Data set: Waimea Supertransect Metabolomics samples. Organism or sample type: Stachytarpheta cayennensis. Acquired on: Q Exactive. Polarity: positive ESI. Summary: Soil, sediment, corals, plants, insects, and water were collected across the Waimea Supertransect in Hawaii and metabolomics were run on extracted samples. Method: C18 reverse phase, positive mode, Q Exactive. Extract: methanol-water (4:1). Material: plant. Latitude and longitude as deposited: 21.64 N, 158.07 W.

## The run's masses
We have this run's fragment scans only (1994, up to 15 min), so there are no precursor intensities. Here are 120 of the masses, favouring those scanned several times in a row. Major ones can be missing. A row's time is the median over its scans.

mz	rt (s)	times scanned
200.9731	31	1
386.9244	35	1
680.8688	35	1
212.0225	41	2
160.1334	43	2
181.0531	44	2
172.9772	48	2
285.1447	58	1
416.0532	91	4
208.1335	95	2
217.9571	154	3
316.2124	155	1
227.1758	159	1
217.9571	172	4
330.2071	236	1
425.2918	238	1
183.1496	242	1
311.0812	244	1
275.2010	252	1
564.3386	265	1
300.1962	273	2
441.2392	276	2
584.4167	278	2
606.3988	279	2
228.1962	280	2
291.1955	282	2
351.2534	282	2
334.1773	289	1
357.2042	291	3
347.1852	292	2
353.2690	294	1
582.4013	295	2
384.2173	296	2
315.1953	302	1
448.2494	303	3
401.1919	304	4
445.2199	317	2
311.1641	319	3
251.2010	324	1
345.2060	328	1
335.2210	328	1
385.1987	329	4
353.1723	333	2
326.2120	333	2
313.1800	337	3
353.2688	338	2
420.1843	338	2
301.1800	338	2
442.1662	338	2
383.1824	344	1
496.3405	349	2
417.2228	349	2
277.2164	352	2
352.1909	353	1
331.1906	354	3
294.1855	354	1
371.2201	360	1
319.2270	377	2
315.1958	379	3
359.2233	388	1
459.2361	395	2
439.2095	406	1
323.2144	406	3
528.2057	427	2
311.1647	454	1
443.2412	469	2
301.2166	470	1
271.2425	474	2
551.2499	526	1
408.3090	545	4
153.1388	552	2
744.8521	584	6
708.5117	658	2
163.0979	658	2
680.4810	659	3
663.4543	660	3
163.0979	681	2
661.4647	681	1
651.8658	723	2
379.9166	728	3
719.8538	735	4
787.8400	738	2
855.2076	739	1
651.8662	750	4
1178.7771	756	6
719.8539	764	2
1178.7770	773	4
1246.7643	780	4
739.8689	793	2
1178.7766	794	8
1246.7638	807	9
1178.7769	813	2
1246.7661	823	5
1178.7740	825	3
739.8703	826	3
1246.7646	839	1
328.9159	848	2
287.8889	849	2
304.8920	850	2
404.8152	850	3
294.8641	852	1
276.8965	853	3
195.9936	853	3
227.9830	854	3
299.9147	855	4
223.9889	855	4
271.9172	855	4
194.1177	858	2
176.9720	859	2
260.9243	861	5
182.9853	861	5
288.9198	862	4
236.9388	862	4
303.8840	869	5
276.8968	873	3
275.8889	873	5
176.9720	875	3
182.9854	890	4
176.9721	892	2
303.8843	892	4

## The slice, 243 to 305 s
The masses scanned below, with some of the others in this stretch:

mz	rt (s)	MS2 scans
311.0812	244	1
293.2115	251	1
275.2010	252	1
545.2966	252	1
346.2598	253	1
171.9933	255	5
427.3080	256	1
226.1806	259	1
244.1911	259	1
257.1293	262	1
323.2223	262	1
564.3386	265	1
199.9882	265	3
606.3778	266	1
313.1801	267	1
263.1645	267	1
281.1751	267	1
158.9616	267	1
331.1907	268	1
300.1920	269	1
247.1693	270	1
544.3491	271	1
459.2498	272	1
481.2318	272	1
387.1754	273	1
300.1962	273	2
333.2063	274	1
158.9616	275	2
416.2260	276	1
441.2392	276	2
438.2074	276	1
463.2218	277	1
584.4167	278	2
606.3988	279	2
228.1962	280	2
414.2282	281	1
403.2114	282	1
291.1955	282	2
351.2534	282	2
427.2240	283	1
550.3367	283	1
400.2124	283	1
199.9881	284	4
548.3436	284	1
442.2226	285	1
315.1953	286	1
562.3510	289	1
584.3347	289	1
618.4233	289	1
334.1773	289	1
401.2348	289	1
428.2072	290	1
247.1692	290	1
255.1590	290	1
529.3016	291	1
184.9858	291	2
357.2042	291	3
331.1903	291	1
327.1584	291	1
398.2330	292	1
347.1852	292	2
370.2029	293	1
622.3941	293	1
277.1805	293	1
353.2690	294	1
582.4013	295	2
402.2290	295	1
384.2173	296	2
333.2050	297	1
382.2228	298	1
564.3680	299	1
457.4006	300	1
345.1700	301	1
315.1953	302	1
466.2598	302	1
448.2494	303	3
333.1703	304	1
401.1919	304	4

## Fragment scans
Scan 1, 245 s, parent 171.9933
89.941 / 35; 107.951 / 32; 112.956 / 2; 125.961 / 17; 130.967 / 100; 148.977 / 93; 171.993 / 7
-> Likely inorganic or metal-containing ion. (p = 0.80)

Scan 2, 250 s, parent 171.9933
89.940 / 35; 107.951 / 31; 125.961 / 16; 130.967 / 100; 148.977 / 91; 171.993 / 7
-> Likely inorganic or metal-containing ion. (p = 0.80)

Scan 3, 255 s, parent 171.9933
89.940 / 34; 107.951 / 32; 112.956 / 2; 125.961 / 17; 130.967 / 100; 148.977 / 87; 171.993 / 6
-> Likely inorganic or metal-containing ion. (p = 0.80)

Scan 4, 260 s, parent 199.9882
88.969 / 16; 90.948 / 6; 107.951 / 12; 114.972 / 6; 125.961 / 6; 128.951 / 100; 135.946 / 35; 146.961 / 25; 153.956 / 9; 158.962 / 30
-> Likely inorganic or metal-containing ion. (p = 0.80)

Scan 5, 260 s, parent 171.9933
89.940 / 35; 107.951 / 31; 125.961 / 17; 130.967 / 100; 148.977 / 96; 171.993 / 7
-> Likely inorganic or metal-containing ion. (p = 0.80)

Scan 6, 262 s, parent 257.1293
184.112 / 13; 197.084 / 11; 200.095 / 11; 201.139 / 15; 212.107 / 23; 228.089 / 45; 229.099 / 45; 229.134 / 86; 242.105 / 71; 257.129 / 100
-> The ion is C15H17N2O2+. (p = 1.00).
Peak formulas, by exact mass: 184.112 C13H14N+ | 197.084 C13H11NO+• | 200.095 C12H12N2O+• | 201.139 C13H17N2+ | 212.107 C14H14NO+ | 228.089 C13H12N2O2+• | 229.099 C13H13N2O2+ | 229.134 C14H17N2O+ | 242.105 C14H14N2O2+• | 257.129 C15H17N2O2+ precursor

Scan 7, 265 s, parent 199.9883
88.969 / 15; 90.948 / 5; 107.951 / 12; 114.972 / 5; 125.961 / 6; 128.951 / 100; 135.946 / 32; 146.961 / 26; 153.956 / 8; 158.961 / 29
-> Likely inorganic or metal-containing ion. (p = 0.80)

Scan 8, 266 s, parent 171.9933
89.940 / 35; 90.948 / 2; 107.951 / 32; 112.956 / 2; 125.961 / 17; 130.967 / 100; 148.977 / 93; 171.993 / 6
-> Likely inorganic or metal-containing ion. (p = 0.80)

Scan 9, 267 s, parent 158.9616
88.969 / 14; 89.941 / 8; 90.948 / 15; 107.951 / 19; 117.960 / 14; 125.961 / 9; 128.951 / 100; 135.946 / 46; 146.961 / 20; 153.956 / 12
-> Likely salt cluster ion. (p = 0.80)

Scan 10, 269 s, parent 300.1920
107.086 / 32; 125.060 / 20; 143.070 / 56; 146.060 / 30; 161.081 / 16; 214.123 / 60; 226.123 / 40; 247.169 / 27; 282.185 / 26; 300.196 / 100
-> Fragments with one fitting formula: 143.070 C7H11O3+, 125.060 C7H9O2+, 107.086 C8H11+.

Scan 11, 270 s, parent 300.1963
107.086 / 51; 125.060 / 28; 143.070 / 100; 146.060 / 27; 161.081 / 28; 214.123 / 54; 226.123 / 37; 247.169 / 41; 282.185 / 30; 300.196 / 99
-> Tentative composition C19H26NO2+. (p = 0.80).
Peak formulas, by exact mass: 107.086 C8H11+ | 125.060 C7H9O2+ | 146.060 C9H8NO+ | 214.123 C14H16NO+ | 226.123 C15H16NO+ | 247.169 C16H23O2+ | 282.185 C19H24NO+ | 300.196 C19H26NO2+ precursor
Chance of each structure for C19H25NO2 [M+H]+: 17% CC12CCC3C(C=CC4=C(N)C(=O)CCC43C)C1CCC2=O | 6% CC12C=CC(=O)NC1CCC1C3CCCC3(C=C=O)CCC12 | 5% CC12CCC3C(C=CC4C(=N)C(=O)CCC43C)C1CCC2=O | 72% something else

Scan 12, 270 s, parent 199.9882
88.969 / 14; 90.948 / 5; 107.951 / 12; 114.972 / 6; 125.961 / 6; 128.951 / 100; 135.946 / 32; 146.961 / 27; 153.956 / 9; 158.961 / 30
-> Likely inorganic or metal-containing ion. (p = 0.80)

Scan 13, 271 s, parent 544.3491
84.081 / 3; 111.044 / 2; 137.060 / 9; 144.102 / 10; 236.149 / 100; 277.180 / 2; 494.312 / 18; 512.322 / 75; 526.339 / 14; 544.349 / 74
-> Tentative composition C28H50NO9+. This ion alone may not settle the call. (p = 0.64).
Peak formulas, by exact mass: 137.060 C8H9O2+ | 144.102 C7H14NO2+ | 236.149 C10H22NO5+ | 494.312 C27H44NO7+ | 512.322 C27H46NO8+ | 526.339 C28H48NO8+ | 544.349 C28H50NO9+ precursor

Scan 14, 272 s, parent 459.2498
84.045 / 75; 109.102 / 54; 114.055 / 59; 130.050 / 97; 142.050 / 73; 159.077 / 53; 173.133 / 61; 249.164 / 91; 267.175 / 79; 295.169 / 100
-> Tentative composition C25H35N2O6+. This ion alone may not settle the call. (p = 0.86).
Peak formulas, by exact mass: 84.045 C4H6NO+ | 109.102 C8H13+ | 114.055 C5H8NO2+ | 130.050 C5H8NO3+ | 142.050 C6H8NO3+ | 159.077 C6H11N2O3+ | 173.133 C13H17+ | 249.164 C19H21+ | 267.175 C19H23O+ | 295.169 C20H23O2+

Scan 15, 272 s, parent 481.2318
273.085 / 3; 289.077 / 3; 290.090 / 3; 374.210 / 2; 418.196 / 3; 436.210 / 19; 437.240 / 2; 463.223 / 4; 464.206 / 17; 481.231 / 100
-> Losses from the precursor: NH3 to 464.206, H2O to 463.223.

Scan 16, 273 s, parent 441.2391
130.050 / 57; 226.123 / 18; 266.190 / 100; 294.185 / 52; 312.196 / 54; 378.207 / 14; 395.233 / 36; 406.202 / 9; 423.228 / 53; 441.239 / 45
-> The ion is C25H33N2O5+. (p = 0.90).
Peak formulas, by exact mass: 130.050 C5H8NO3+ | 226.123 C15H16NO+ | 266.190 C19H24N+ | 294.185 C20H24NO+ | 312.196 C20H26NO2+ | 378.207 C24H28NO3+ | 395.233 C24H31N2O3+ | 406.202 C25H28NO4+ | 423.228 C25H31N2O4+ | 441.239 C25H33N2O5+ precursor

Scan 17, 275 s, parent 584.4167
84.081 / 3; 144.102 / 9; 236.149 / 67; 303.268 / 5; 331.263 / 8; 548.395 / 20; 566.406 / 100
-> Formula C32H57NO8 ([M+H]+), rings plus double bonds: 5. No structure assigned.
Peak formulas, by exact mass: 144.102 C7H14NO2+ | 236.149 C10H22NO5+ | 303.268 C21H35O+ | 548.395 C32H54NO6+ | 566.406 C32H56NO7+

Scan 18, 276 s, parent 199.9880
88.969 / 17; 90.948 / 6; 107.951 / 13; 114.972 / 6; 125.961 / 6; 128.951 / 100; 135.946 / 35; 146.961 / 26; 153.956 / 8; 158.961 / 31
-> Likely inorganic or metal-containing ion. (p = 0.80)

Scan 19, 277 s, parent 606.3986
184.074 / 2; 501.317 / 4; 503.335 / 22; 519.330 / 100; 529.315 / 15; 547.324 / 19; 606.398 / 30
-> Comes out with scan 17, and together they fit one molecule, C32H57NO8, as [M+H]+ there and [M+Na]+ here. Going by this scan only: Ranked ion formulas (unconfirmed): C32H57NNaO8+ 0.41.

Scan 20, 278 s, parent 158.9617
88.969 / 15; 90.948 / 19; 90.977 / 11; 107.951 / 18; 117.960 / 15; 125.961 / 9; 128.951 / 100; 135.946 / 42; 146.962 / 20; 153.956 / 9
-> Likely salt cluster ion. (p = 0.80)

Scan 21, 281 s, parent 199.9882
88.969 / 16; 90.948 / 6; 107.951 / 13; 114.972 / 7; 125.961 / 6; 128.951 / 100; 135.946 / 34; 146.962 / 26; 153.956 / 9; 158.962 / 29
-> Likely inorganic or metal-containing ion. (p = 0.80)

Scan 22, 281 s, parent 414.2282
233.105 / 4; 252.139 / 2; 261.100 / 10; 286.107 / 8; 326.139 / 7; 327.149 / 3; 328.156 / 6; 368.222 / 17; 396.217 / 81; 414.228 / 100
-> The ion is C24H32NO5+. (p = 0.99).
Peak formulas, by exact mass: 261.100 C14H15NO4+• | 326.139 C19H20NO4+ | 328.156 C19H22NO4+ | 368.222 C23H30NO3+ | 396.217 C24H30NO4+ | 414.228 C24H32NO5+ precursor

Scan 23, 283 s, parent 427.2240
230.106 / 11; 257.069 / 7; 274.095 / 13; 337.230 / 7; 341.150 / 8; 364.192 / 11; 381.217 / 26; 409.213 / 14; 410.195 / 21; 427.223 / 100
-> Tentative composition C24H31N2O5+. (p = 0.67).
Peak formulas, by exact mass: 230.106 C13H14N2O2+• | 257.069 C14H11NO4+• | 274.095 C14H14N2O4+• | 341.150 C19H21N2O4+ | 364.192 C23H26NO3+ | 381.217 C23H29N2O3+ | 409.213 C24H29N2O4+ | 427.223 C24H31N2O5+ precursor

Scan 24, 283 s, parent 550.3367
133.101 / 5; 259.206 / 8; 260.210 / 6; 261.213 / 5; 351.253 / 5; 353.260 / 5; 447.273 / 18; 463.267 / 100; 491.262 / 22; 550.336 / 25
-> Tentative composition C30H48NO8+. This scan alone may not settle the call.

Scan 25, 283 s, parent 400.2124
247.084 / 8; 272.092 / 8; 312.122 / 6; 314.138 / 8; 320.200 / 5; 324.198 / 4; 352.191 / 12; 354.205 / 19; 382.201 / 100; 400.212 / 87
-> Tentative composition C23H30NO5+. (p = 0.76).
Peak formulas, by exact mass: 324.198 C21H26NO2+ | 352.191 C22H26NO3+ | 382.201 C23H28NO4+ | 400.212 C23H30NO5+ precursor
Chance of each structure for C23H29NO5 [M+H]+: 10% Chartarlactam A, CC1CCC2C(C)(C)C(O)CCC2(C)C12Cc1c(O)cc3c(c1O2)C(=O)NC3=O | 90% something else

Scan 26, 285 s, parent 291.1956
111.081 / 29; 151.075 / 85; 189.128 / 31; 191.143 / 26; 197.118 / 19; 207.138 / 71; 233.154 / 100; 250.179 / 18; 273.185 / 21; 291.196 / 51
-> The ion is C18H27O3+. (p = 0.99).
Peak formulas, by exact mass: 111.081 C7H11O+ | 151.075 C9H11O2+ | 189.128 C13H17O+ | 191.143 C13H19O+ | 197.118 C11H17O3+ | 207.138 C13H19O2+ | 233.154 C15H21O2+ | 273.185 C18H25O2+ | 291.196 C18H27O3+ precursor

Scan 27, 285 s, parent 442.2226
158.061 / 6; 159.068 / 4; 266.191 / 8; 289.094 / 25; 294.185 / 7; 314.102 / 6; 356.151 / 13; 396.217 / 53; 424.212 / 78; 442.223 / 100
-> Tentative composition C25H32NO6+. (p = 0.67).
Peak formulas, by exact mass: 158.061 C10H8NO+ | 266.191 C19H24N+ | 356.151 C20H22NO5+ | 396.217 C24H30NO4+ | 424.212 C25H30NO5+ | 442.223 C25H32NO6+ precursor

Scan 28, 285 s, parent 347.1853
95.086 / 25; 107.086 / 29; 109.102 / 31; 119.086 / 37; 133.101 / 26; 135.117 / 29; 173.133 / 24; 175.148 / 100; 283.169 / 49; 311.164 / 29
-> The ion is C20H27O5+. (p = 0.99).
Peak formulas, by exact mass: 95.086 C7H11+ | 107.086 C8H11+ | 109.102 C8H13+ | 119.086 C9H11+ | 133.101 C10H13+ | 135.117 C10H15+ | 173.133 C13H17+ | 175.148 C13H19+ | 311.164 C20H23O3+

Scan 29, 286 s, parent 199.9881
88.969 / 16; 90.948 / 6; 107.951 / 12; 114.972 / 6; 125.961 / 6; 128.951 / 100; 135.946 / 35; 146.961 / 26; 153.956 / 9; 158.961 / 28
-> Likely inorganic or metal-containing ion. (p = 0.80)

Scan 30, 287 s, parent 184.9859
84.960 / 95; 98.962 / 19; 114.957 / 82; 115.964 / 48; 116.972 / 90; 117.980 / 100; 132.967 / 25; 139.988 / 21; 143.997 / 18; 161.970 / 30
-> Likely inorganic or metal-containing ion. (p = 0.80)

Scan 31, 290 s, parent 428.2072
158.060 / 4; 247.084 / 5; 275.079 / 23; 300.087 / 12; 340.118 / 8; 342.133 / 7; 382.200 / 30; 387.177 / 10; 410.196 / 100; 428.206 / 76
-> Tentative composition C24H30NO6+. This ion alone may not settle the call. (p = 0.57).
Peak formulas, by exact mass: 158.060 C10H8NO+ | 275.079 C14H13NO5+• | 300.087 C16H14NO5+ | 340.118 C19H18NO5+ | 410.196 C24H28NO5+ | 428.206 C24H30NO6+ precursor

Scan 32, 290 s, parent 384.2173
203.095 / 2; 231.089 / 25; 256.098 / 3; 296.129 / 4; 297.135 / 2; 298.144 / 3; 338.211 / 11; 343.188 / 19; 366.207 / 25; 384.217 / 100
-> The ion is C23H30NO4+. (p = 0.99).
Peak formulas, by exact mass: 231.089 C13H13NO3+• | 256.098 C15H14NO3+ | 296.129 C18H18NO3+ | 298.144 C18H20NO3+ | 366.207 C23H28NO3+ | 384.217 C23H30NO4+ precursor

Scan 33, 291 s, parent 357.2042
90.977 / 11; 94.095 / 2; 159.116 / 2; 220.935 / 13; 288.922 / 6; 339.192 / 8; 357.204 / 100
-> Tentative composition C20H30NaO4+. This scan alone may not settle the call.

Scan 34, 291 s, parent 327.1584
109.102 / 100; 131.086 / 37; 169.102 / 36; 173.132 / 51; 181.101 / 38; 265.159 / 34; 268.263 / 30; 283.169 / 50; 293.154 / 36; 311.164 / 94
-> Tentative composition C18H24NaO4+. This ion alone may not settle the call. (p = 0.76).
Peak formulas, by exact mass: 109.102 C8H13+ | 131.086 C10H11+ | 169.102 C13H13+ | 173.132 C13H17+ | 181.101 C14H13+

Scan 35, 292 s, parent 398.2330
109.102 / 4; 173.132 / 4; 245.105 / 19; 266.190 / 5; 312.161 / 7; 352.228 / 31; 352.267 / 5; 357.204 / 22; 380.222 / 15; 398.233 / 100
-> The ion is C24H32NO4+. (p = 0.99).
Peak formulas, by exact mass: 109.102 C8H13+ | 173.132 C13H17+ | 245.105 C14H15NO3+• | 312.161 C19H22NO3+ | 352.228 C23H30NO2+ | 380.222 C24H30NO3+ | 398.233 C24H32NO4+ precursor

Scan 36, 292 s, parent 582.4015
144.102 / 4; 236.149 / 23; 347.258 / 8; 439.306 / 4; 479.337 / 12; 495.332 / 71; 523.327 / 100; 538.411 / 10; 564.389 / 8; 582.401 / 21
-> Formula C32H55NO8 ([M+H]+), rings plus double bonds: 6. No structure assigned.
Peak formulas, by exact mass: 144.102 C7H14NO2+ | 236.149 C10H22NO5+ | 347.258 C22H35O3+ | 479.337 C28H47O6+ | 495.332 C28H47O7+ | 523.327 C29H47O8+ | 538.411 C31H56NO6+ | 582.401 C32H56NO8+ precursor

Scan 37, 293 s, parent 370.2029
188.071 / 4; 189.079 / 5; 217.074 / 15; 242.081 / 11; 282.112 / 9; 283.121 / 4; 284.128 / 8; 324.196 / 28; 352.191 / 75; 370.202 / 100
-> Tentative composition C22H28NO4+. (p = 0.60).
Peak formulas, by exact mass: 188.071 C11H10NO2+ | 217.074 C12H11NO3+• | 242.081 C14H12NO3+ | 324.196 C21H26NO2+ | 352.191 C22H26NO3+ | 370.202 C22H28NO4+ precursor

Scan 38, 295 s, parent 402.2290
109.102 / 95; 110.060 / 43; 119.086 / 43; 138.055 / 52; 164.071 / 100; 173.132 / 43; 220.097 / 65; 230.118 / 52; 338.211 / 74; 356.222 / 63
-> Ranked ion formulas (unconfirmed): C23H32NO5+ 0.67. If C23H32NO5+: fragment formulas: 356.222 C22H30NO3+, 338.211 C22H28NO2+, 230.118 C14H16NO2+, 220.097 C12H14NO3+, 173.132 C13H17+, 164.071 C9H10NO2+, 138.055 C7H8NO2+, 119.086 C9H11+, 110.060 C6H8NO+, 109.102 C8H13+.

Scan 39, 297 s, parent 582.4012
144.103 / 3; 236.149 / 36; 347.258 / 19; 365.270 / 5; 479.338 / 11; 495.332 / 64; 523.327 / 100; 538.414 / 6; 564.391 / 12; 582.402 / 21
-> Tentative composition C32H56NO8+. This ion alone may not settle the call. (p = 0.59).
Peak formulas, by exact mass: 236.149 C10H22NO5+ | 347.258 C22H35O3+ | 365.270 C22H37O4+ | 479.338 C28H47O6+ | 495.332 C28H47O7+ | 523.327 C29H47O8+ | 538.414 C31H56NO6+ | 564.391 C32H54NO7+ | 582.402 C32H56NO8+ precursor

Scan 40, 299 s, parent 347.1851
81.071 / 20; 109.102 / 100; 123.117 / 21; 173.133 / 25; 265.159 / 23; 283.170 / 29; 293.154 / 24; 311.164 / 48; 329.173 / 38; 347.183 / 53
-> Losses from the precursor: 2 H2O to 311.164, 3 H2O to 293.154, CH2O2 + H2O to 283.170. Fragments with one fitting formula: 173.133 C13H17+, 123.117 C9H15+, 109.102 C8H13+, 81.071 C6H9+.

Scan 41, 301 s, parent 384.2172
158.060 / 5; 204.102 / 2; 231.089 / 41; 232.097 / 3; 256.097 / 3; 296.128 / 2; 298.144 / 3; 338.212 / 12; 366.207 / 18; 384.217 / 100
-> The ion is C23H30NO4+. (p = 0.99).
Peak formulas, by exact mass: 158.060 C10H8NO+ | 204.102 C12H14NO2+ | 231.089 C13H13NO3+• | 232.097 C13H14NO3+ | 256.097 C15H14NO3+ | 296.128 C18H18NO3+ | 298.144 C18H20NO3+ | 338.212 C22H28NO2+ | 366.207 C23H28NO3+ | 384.217 C23H30NO4+ precursor

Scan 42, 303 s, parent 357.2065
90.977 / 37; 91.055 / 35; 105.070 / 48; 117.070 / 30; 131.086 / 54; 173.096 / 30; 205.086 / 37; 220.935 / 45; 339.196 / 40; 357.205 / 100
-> Losses from the precursor: H2O to 339.196. Fragments with one fitting formula: 131.086 C10H11+, 117.070 C9H9+, 105.070 C8H9+, 91.055 C7H7+.

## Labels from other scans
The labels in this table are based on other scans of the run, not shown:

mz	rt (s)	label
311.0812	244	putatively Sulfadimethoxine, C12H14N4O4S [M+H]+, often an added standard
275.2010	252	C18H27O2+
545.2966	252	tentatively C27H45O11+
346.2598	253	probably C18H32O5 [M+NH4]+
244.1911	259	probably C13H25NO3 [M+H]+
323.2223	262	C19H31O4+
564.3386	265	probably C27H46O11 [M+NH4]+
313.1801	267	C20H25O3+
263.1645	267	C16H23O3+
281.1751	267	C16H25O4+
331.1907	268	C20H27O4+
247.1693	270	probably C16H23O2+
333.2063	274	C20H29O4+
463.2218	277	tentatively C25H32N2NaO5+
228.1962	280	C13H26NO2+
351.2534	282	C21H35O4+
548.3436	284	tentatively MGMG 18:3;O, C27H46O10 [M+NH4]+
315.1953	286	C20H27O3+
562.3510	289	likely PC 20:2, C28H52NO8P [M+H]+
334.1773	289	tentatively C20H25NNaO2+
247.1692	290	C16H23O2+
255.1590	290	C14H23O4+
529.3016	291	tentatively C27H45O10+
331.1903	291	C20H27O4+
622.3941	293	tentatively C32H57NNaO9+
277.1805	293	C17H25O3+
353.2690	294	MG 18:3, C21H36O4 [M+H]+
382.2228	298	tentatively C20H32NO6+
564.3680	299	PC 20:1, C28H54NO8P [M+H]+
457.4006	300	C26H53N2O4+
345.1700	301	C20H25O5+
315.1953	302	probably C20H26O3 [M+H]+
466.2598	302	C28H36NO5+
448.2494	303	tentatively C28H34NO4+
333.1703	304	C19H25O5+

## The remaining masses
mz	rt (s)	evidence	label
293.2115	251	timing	probably [M+H-2H2O]+ of the molecule that gives 346.2598 (C18H32O5)
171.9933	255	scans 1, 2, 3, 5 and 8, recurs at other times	probably an inorganic or metal-containing ion (perhaps background, or a peak's tail)
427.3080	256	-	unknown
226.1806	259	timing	probably [M+H-H2O]+ of the molecule that gives 244.1911 (C13H25NO3)
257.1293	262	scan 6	C15H17N2O2+
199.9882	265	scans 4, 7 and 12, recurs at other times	probably an inorganic or metal-containing ion (perhaps background, or a peak's tail)
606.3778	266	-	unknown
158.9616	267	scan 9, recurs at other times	probably a salt cluster ion (perhaps background, or a peak's tail)
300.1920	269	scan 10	unknown
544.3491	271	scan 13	tentatively C28H50NO9+
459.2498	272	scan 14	tentatively C25H35N2O6+
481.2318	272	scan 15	unknown
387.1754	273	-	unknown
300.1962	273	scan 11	tentatively C19H26NO2+
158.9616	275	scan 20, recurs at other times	probably a salt cluster ion (perhaps background, or a peak's tail)
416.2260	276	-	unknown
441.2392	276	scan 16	C25H33N2O5+
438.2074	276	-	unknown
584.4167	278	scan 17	probably C32H57NO8 [M+H]+
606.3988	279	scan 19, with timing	probably [M+Na]+ of the molecule that gives 584.4167 (C32H57NO8)
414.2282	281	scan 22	C24H32NO5+
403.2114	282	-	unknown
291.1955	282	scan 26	C18H27O3+
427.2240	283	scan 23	tentatively C24H31N2O5+
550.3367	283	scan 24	tentatively C30H48NO8+
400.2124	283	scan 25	tentatively C23H30NO5+
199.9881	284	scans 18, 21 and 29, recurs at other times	probably an inorganic or metal-containing ion (perhaps background, or a peak's tail)
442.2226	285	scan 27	tentatively C25H32NO6+
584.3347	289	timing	probably [M+Na]+ of the molecule that gives 562.3510 (likely PC 20:2)
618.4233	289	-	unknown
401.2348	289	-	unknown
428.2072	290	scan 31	tentatively C24H30NO6+
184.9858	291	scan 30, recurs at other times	probably an inorganic or metal-containing ion (perhaps background, or a peak's tail)
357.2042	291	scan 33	tentatively C20H30NaO4+
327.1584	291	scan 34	tentatively C18H24NaO4+
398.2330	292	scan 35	C24H32NO4+
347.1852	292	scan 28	C20H27O5+
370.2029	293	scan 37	tentatively C22H28NO4+
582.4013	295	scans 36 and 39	probably C32H55NO8 [M+H]+
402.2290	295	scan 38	unknown
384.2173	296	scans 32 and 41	C23H30NO4+
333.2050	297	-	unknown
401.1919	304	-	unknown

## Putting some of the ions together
- At 253 s, 2 masses probably come from one molecule, C18H32O5: 346.2598 [M+NH4]+ and 293.2115 [M+H-2H2O]+.
- At 259 s, 2 masses probably come from one molecule, C13H25NO3: 244.1911 [M+H]+ and 226.1806 [M+H-H2O]+.
- At 278 s, 2 masses probably come from one molecule, C32H57NO8: 584.4167 [M+H]+ and 606.3988 [M+Na]+.
- At 289 s, 2 masses probably come from one molecule, likely PC 20:2 (C28H52NO8P): 562.3510 [M+H]+ and 584.3347 [M+Na]+.